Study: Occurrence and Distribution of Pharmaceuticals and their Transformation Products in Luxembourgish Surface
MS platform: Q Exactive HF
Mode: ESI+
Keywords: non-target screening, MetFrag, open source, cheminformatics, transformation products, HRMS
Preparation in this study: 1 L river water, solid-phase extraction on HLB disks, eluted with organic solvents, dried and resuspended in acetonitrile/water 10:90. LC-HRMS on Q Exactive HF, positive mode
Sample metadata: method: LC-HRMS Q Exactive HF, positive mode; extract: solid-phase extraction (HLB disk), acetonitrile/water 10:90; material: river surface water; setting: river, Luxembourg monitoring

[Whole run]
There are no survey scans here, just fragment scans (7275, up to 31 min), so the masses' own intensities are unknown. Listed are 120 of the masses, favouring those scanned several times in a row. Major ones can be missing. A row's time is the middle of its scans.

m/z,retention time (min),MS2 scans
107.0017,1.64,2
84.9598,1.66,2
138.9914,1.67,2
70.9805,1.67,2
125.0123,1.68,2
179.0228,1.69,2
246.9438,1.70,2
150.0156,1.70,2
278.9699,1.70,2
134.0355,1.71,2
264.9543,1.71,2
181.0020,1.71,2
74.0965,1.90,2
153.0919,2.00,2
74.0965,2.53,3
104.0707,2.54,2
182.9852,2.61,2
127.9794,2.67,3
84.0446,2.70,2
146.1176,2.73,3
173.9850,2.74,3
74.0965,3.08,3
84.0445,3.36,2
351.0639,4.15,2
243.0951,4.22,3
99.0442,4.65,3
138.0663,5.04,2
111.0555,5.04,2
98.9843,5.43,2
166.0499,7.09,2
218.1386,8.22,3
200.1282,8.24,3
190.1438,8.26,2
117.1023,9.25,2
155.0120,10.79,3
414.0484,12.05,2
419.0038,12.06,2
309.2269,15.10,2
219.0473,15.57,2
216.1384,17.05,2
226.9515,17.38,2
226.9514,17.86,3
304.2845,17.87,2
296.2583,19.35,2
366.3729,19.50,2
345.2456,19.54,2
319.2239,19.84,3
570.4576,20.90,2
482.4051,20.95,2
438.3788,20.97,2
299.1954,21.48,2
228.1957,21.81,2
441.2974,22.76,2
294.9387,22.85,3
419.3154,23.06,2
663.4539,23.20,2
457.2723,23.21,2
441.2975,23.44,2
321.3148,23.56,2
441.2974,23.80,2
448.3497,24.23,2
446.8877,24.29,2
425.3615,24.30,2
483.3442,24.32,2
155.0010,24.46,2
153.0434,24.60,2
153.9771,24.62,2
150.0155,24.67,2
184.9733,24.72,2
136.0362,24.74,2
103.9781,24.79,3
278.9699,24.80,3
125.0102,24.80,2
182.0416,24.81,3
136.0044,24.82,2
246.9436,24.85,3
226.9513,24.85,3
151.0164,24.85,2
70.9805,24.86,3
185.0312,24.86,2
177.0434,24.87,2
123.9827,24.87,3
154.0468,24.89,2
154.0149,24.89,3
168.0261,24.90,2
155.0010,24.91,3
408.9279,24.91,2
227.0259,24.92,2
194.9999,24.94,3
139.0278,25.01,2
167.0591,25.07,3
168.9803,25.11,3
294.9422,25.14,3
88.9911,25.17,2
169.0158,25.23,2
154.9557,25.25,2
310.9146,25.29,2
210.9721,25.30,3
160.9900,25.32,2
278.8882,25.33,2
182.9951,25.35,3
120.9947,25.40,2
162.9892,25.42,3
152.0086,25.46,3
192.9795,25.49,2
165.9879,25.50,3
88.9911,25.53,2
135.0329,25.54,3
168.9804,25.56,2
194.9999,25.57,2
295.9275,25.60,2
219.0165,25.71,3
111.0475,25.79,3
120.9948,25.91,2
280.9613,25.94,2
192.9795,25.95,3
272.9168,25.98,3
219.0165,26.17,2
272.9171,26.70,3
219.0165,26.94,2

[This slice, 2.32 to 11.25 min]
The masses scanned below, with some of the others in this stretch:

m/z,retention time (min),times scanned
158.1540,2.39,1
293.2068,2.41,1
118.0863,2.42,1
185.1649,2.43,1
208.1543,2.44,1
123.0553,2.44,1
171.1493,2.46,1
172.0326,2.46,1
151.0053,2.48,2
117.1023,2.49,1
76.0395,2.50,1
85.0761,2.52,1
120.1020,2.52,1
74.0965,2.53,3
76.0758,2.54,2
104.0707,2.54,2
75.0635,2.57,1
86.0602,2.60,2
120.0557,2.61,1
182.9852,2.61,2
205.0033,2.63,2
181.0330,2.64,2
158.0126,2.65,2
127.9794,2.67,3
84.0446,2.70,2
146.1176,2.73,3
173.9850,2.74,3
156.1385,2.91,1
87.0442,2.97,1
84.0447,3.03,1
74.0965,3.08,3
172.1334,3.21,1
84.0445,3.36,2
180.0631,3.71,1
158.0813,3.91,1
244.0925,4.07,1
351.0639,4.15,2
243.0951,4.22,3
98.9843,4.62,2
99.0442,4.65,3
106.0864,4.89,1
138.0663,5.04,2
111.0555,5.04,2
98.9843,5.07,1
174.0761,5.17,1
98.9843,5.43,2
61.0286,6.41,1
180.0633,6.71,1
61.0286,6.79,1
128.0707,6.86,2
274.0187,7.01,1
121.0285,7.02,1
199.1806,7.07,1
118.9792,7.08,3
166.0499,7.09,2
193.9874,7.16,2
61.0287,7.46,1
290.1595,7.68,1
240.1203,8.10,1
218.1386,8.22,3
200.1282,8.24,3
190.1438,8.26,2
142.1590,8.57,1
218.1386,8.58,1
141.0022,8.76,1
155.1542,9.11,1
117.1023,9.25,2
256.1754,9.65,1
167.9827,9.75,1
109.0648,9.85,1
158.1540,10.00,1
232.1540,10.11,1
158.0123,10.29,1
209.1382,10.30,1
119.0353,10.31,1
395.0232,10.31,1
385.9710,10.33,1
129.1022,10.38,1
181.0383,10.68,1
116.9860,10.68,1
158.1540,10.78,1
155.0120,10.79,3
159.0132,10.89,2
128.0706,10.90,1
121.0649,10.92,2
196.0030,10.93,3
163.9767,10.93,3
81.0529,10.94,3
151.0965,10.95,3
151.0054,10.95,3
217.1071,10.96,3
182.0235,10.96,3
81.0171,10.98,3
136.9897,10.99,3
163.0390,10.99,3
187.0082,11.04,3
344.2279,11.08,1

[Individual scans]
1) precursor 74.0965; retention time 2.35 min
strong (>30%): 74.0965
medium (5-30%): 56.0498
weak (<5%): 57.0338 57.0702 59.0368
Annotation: Tentative composition C4H12N+.

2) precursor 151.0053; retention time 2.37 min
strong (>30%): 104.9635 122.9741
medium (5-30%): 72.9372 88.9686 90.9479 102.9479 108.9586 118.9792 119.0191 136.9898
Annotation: Likely inorganic or metal-containing ion.

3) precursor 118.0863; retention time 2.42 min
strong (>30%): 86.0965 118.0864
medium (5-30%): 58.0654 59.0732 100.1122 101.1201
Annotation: Ion formula C5H12NO2+; adduct and structure open.

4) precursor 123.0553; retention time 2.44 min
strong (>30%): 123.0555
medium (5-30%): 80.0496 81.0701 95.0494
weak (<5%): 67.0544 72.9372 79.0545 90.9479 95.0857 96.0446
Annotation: Ion formula C6H7N2O+; adduct and structure open.

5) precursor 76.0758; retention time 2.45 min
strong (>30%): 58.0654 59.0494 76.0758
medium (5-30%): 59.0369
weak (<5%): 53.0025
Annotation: Ion C3H10NO+, likely [M+H]+ of C3H9NO; structure open. Class: Organonitrogen compounds.
Possible structures for C3H9NO [M+H]+ (probability):
  Alaninol, CC(N)CO (0.19)
  3-Amino-1-propanol, NCCCO (0.06)
  1-Amino-2-propanol, CC(O)CN (0.04)
  not listed (0.71)
Annotated peaks:
  76.0758: precursor
  59.0494: C3H7O+ (NH3 lost)
  58.0654: C3H8N+ (H2O lost)

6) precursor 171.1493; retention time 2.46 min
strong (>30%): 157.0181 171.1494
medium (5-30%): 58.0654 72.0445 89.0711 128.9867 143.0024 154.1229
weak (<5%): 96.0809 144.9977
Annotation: Tentative composition C9H19N2O+.

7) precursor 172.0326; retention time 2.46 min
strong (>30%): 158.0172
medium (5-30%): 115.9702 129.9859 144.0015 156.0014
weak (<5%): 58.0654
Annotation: Likely metal adduct ion.

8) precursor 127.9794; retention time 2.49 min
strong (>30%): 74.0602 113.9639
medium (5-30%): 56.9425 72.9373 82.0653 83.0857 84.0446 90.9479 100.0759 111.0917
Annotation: Reads as iron adduct ion (FeC3H6NO+).

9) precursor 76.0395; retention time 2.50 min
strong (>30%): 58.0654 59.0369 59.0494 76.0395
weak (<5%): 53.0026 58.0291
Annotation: Ion formula C2H6NO2+; adduct and structure open. Some main peaks are unassigned, so the spectrum may be mixed.

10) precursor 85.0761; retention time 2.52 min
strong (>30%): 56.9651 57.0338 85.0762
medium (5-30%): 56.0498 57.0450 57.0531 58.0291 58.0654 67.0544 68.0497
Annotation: Ion formula C4H9N2+; adduct and structure open. This scan alone may not settle the call.

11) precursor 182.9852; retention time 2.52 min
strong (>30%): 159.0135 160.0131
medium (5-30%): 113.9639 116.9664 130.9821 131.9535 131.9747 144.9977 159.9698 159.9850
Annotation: Reads as iron adduct ion (FeC5H7N2O2+). This scan alone may not settle the call.

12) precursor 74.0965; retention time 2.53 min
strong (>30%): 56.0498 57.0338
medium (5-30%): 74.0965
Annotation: Ion formula C4H12N+; adduct and structure open.

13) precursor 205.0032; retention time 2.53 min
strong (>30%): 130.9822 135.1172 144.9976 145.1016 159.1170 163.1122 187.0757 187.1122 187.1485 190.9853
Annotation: Reads as iron adduct ion (FeC5H11NO4+). This scan alone may not settle the call.

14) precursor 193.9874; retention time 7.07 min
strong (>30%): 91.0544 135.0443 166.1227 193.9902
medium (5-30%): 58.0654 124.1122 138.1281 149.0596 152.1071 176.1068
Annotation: No formula scored well. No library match.

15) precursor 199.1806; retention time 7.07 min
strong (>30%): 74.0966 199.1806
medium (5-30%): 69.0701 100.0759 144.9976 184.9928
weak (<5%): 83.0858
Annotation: [M+H]+ of C11H22N2O; a weak lead is 3-cyclohexyl-1,1-diethylurea, CCN(CC)C(=O)NC1CCCCC1 or something close to it.
Possible structures for C11H22N2O [M+H]+ (probability):
  3-cyclohexyl-1,1-diethylurea, CCN(CC)C(=O)NC1CCCCC1 (0.28)
  not listed (0.72)
Annotated peaks:
  199.1806: precursor
  100.0759: C5H10NO+ (C6H13N lost)
  83.0858: C6H11+
  74.0966: C4H12N+
  69.0701: C5H9+

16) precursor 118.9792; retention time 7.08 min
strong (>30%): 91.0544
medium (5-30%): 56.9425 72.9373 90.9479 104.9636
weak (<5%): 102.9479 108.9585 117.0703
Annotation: Losses from the precursor: C2H4 to 90.9479. No formula scored well. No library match.

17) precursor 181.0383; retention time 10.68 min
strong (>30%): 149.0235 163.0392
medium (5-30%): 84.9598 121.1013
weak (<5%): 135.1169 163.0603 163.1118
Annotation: Reads as calcium adduct ion (CaC4H13O5+).

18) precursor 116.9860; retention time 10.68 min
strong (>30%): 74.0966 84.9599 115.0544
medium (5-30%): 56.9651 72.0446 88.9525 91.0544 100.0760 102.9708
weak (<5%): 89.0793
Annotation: Reads as calcium adduct ion (CaC2H5O3+).

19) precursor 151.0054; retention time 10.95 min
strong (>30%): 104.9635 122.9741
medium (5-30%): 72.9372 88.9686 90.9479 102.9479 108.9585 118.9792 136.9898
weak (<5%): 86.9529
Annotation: Likely inorganic or metal-containing ion.

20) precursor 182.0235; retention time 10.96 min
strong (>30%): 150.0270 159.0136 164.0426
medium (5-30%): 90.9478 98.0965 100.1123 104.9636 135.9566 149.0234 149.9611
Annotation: Reads as iron adduct ion (FeC4H14O4+). This scan alone may not settle the call.

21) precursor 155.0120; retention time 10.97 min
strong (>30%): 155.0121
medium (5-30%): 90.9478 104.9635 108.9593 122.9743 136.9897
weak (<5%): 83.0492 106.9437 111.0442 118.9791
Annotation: Reads as iron adduct ion (FeCH11N2O3+).

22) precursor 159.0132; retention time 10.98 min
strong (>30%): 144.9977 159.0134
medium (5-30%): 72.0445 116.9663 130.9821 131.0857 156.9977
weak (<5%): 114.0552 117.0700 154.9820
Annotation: Losses from the precursor: C2H4 to 130.9821, C3H6 to 116.9663. No formula scored well. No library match.

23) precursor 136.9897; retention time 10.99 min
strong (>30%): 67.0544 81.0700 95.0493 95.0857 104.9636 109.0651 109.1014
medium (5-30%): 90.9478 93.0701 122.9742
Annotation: Reads as iron adduct ion (FeC2H9O3+).

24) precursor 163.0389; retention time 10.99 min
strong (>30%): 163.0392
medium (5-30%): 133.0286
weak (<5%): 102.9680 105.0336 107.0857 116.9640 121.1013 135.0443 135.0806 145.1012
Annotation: [M+H]+ of C9H6O3; a weak lead is 4-Methylphthalic anhydride, Cc1ccc2c(c1)C(=O)OC2=O or something close to it.

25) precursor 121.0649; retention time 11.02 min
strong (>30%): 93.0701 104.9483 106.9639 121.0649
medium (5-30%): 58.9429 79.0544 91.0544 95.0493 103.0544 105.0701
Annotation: Ion formula C8H9O+; adduct and structure open.

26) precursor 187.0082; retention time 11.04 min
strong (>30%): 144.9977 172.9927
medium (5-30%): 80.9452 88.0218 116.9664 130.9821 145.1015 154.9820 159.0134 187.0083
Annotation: Losses from the precursor: CO to 159.0134, CH4O to 154.9820, C2H2O to 144.9977. No formula scored well. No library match.

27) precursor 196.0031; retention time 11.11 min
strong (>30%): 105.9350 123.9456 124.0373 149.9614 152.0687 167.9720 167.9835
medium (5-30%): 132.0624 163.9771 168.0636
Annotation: Reads as iron adduct ion (FeC4H12O5+).

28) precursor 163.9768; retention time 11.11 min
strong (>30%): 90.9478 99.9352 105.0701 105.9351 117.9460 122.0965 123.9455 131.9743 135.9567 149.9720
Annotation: Likely inorganic or metal-containing ion.

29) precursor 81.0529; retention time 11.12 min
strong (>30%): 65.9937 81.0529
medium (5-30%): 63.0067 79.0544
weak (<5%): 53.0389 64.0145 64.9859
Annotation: Tentative composition C5H6N+. The selected precursor is its M+1 isotope peak.

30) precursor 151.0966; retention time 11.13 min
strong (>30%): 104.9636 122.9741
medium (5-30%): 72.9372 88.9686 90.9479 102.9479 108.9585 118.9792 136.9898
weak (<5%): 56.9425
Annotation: Ion C6H15O4+, likely [M+H]+ of C6H14O4; structure open. Some main peaks are unassigned, so the spectrum may be mixed.

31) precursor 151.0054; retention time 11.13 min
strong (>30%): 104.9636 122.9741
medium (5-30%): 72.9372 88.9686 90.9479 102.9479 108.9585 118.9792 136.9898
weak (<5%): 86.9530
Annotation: Likely inorganic or metal-containing ion.

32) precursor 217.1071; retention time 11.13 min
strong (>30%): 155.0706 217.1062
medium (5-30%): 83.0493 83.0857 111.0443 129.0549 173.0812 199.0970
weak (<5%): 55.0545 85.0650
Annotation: [M+H]+ of C10H16O5; a weak lead is Lactone G (AA-DEG), O=C1CCCCC(=O)OCCOCCO1 or something close to it.
Possible structures for C10H16O5 [M+H]+ (probability):
  Lactone G (AA-DEG), O=C1CCCCC(=O)OCCOCCO1 (0.47)
  not listed (0.53)
Annotated peaks:
  217.1062: precursor
  199.0970: C10H15O4+ (H2O lost)
  173.0812: C8H13O4+ (C2H4O lost)
  155.0706: C8H11O3+ (C2H6O2 lost)
  129.0549: C6H9O3+ (C4H8O2 lost)
  111.0443: C6H7O2+
  85.0650: C5H9O+
  83.0857: C6H11+
  83.0493: C5H7O+
  55.0545: C4H7+

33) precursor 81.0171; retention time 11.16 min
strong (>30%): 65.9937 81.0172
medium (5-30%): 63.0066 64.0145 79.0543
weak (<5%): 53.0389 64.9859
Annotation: Losses from the precursor: H2O to 63.0066. No formula scored well. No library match.

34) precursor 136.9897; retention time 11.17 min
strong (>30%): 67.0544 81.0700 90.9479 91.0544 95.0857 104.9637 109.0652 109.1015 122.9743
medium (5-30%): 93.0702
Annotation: Reads as iron adduct ion (FeC2H9O3+).

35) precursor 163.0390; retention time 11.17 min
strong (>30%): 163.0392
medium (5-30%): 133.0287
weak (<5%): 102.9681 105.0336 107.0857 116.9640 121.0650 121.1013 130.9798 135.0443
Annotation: Ion formula C9H7O3+; adduct and structure open.

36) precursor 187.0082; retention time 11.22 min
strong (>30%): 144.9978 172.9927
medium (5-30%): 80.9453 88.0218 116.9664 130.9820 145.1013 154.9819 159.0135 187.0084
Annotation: Losses from the precursor: CO to 159.0135, CH4O to 154.9819, C2H2O to 144.9978. No formula scored well. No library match.

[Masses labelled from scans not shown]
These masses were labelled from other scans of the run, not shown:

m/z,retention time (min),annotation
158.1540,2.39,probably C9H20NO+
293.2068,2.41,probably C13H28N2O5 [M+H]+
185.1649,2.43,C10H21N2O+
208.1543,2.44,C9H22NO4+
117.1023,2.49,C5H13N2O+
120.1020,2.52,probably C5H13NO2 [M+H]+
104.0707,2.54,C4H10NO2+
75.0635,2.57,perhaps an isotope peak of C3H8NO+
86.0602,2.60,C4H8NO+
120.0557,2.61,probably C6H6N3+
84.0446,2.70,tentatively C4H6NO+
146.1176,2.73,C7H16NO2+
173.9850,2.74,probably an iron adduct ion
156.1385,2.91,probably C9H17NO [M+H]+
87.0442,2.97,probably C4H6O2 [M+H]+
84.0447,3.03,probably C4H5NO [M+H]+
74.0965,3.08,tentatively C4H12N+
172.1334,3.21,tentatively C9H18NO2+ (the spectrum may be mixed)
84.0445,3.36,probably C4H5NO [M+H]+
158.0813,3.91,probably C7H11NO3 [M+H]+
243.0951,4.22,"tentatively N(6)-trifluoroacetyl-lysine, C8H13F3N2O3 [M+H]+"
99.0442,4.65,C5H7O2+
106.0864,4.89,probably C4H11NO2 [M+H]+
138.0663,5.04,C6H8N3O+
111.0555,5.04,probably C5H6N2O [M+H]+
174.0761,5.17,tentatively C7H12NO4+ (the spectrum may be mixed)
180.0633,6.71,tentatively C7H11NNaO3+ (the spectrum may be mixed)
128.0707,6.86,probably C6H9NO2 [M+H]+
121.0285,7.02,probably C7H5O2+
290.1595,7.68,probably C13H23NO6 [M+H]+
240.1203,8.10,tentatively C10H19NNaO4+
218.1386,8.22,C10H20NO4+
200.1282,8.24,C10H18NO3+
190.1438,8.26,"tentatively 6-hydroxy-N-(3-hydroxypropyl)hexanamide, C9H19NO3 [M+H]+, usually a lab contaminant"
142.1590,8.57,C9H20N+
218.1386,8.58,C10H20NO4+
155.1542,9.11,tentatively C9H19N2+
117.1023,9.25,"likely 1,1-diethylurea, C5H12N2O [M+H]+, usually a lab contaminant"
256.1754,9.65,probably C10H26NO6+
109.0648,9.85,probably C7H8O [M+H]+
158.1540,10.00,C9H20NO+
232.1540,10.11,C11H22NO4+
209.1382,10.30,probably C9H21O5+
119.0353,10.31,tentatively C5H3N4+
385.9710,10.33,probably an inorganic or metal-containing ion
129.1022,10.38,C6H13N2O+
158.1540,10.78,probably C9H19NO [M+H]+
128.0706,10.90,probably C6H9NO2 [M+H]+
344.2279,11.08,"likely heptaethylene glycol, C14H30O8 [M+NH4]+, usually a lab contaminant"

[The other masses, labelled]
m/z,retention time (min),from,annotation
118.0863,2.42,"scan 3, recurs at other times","probably C5H12NO2+ (perhaps background, or a peak's tail)"
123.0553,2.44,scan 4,probably C6H7N2O+
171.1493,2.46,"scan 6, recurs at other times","tentatively C9H19N2O+ (perhaps background, or a peak's tail)"
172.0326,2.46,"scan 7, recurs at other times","probably a metal adduct ion (perhaps background, or a peak's tail)"
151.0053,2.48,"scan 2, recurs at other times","probably an inorganic or metal-containing ion (perhaps background, or a peak's tail)"
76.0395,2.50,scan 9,probably C2H6NO2+ (the spectrum may be mixed)
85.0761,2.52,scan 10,probably C4H9N2+
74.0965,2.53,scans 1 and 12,tentatively C4H12N+
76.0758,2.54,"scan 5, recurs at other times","probably C3H9NO [M+H]+ (perhaps background, or a peak's tail)"
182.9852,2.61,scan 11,probably an iron adduct ion
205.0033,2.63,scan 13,probably an iron adduct ion
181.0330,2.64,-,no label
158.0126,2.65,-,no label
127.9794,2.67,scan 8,probably an iron adduct ion
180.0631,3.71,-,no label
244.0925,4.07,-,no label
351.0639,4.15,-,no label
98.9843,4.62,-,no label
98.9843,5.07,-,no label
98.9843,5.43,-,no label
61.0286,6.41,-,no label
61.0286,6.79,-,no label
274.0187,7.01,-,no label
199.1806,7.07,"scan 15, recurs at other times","tentatively 3-cyclohexyl-1,1-diethylurea or an isomer, C11H22N2O [M+H]+ (perhaps background, or a peak's tail)"
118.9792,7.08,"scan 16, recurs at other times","no label (perhaps background, or a peak's tail)"
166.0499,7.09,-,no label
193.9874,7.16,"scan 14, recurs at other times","no label (perhaps background, or a peak's tail)"
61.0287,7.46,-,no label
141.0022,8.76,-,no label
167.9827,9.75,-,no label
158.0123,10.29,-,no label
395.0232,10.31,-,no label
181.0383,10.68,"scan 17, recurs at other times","probably a calcium adduct ion (perhaps background, or a peak's tail)"
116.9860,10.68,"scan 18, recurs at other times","probably a calcium adduct ion (perhaps background, or a peak's tail)"
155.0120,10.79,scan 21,probably an iron adduct ion
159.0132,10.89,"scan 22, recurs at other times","no label (perhaps background, or a peak's tail)"
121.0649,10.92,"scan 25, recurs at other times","probably C8H9O+ (perhaps background, or a peak's tail)"
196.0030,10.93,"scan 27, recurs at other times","probably an iron adduct ion (perhaps background, or a peak's tail)"
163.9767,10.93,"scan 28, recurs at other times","probably an inorganic or metal-containing ion (perhaps background, or a peak's tail)"
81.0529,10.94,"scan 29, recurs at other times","perhaps an isotope peak of C5H6N+ (perhaps background, or a peak's tail)"
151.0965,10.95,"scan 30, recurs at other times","probably C6H14O4 [M+H]+ (the spectrum may be mixed) (perhaps background, or a peak's tail)"
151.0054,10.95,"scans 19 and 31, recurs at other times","probably an inorganic or metal-containing ion (perhaps background, or a peak's tail)"
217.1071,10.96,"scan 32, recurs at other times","tentatively Lactone G (AA-DEG) or an isomer, C10H16O5 [M+H]+, usually a lab contaminant (perhaps background, or a peak's tail)"
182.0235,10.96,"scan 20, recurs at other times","probably an iron adduct ion (perhaps background, or a peak's tail)"
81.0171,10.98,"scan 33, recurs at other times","no label (perhaps background, or a peak's tail)"
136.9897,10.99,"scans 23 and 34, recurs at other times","probably an iron adduct ion (perhaps background, or a peak's tail)"
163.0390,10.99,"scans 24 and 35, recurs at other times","tentatively 4-Methylphthalic anhydride or an isomer, C9H6O3 [M+H]+, usually a lab contaminant (perhaps background, or a peak's tail)"
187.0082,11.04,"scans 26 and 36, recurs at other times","no label (perhaps background, or a peak's tail)"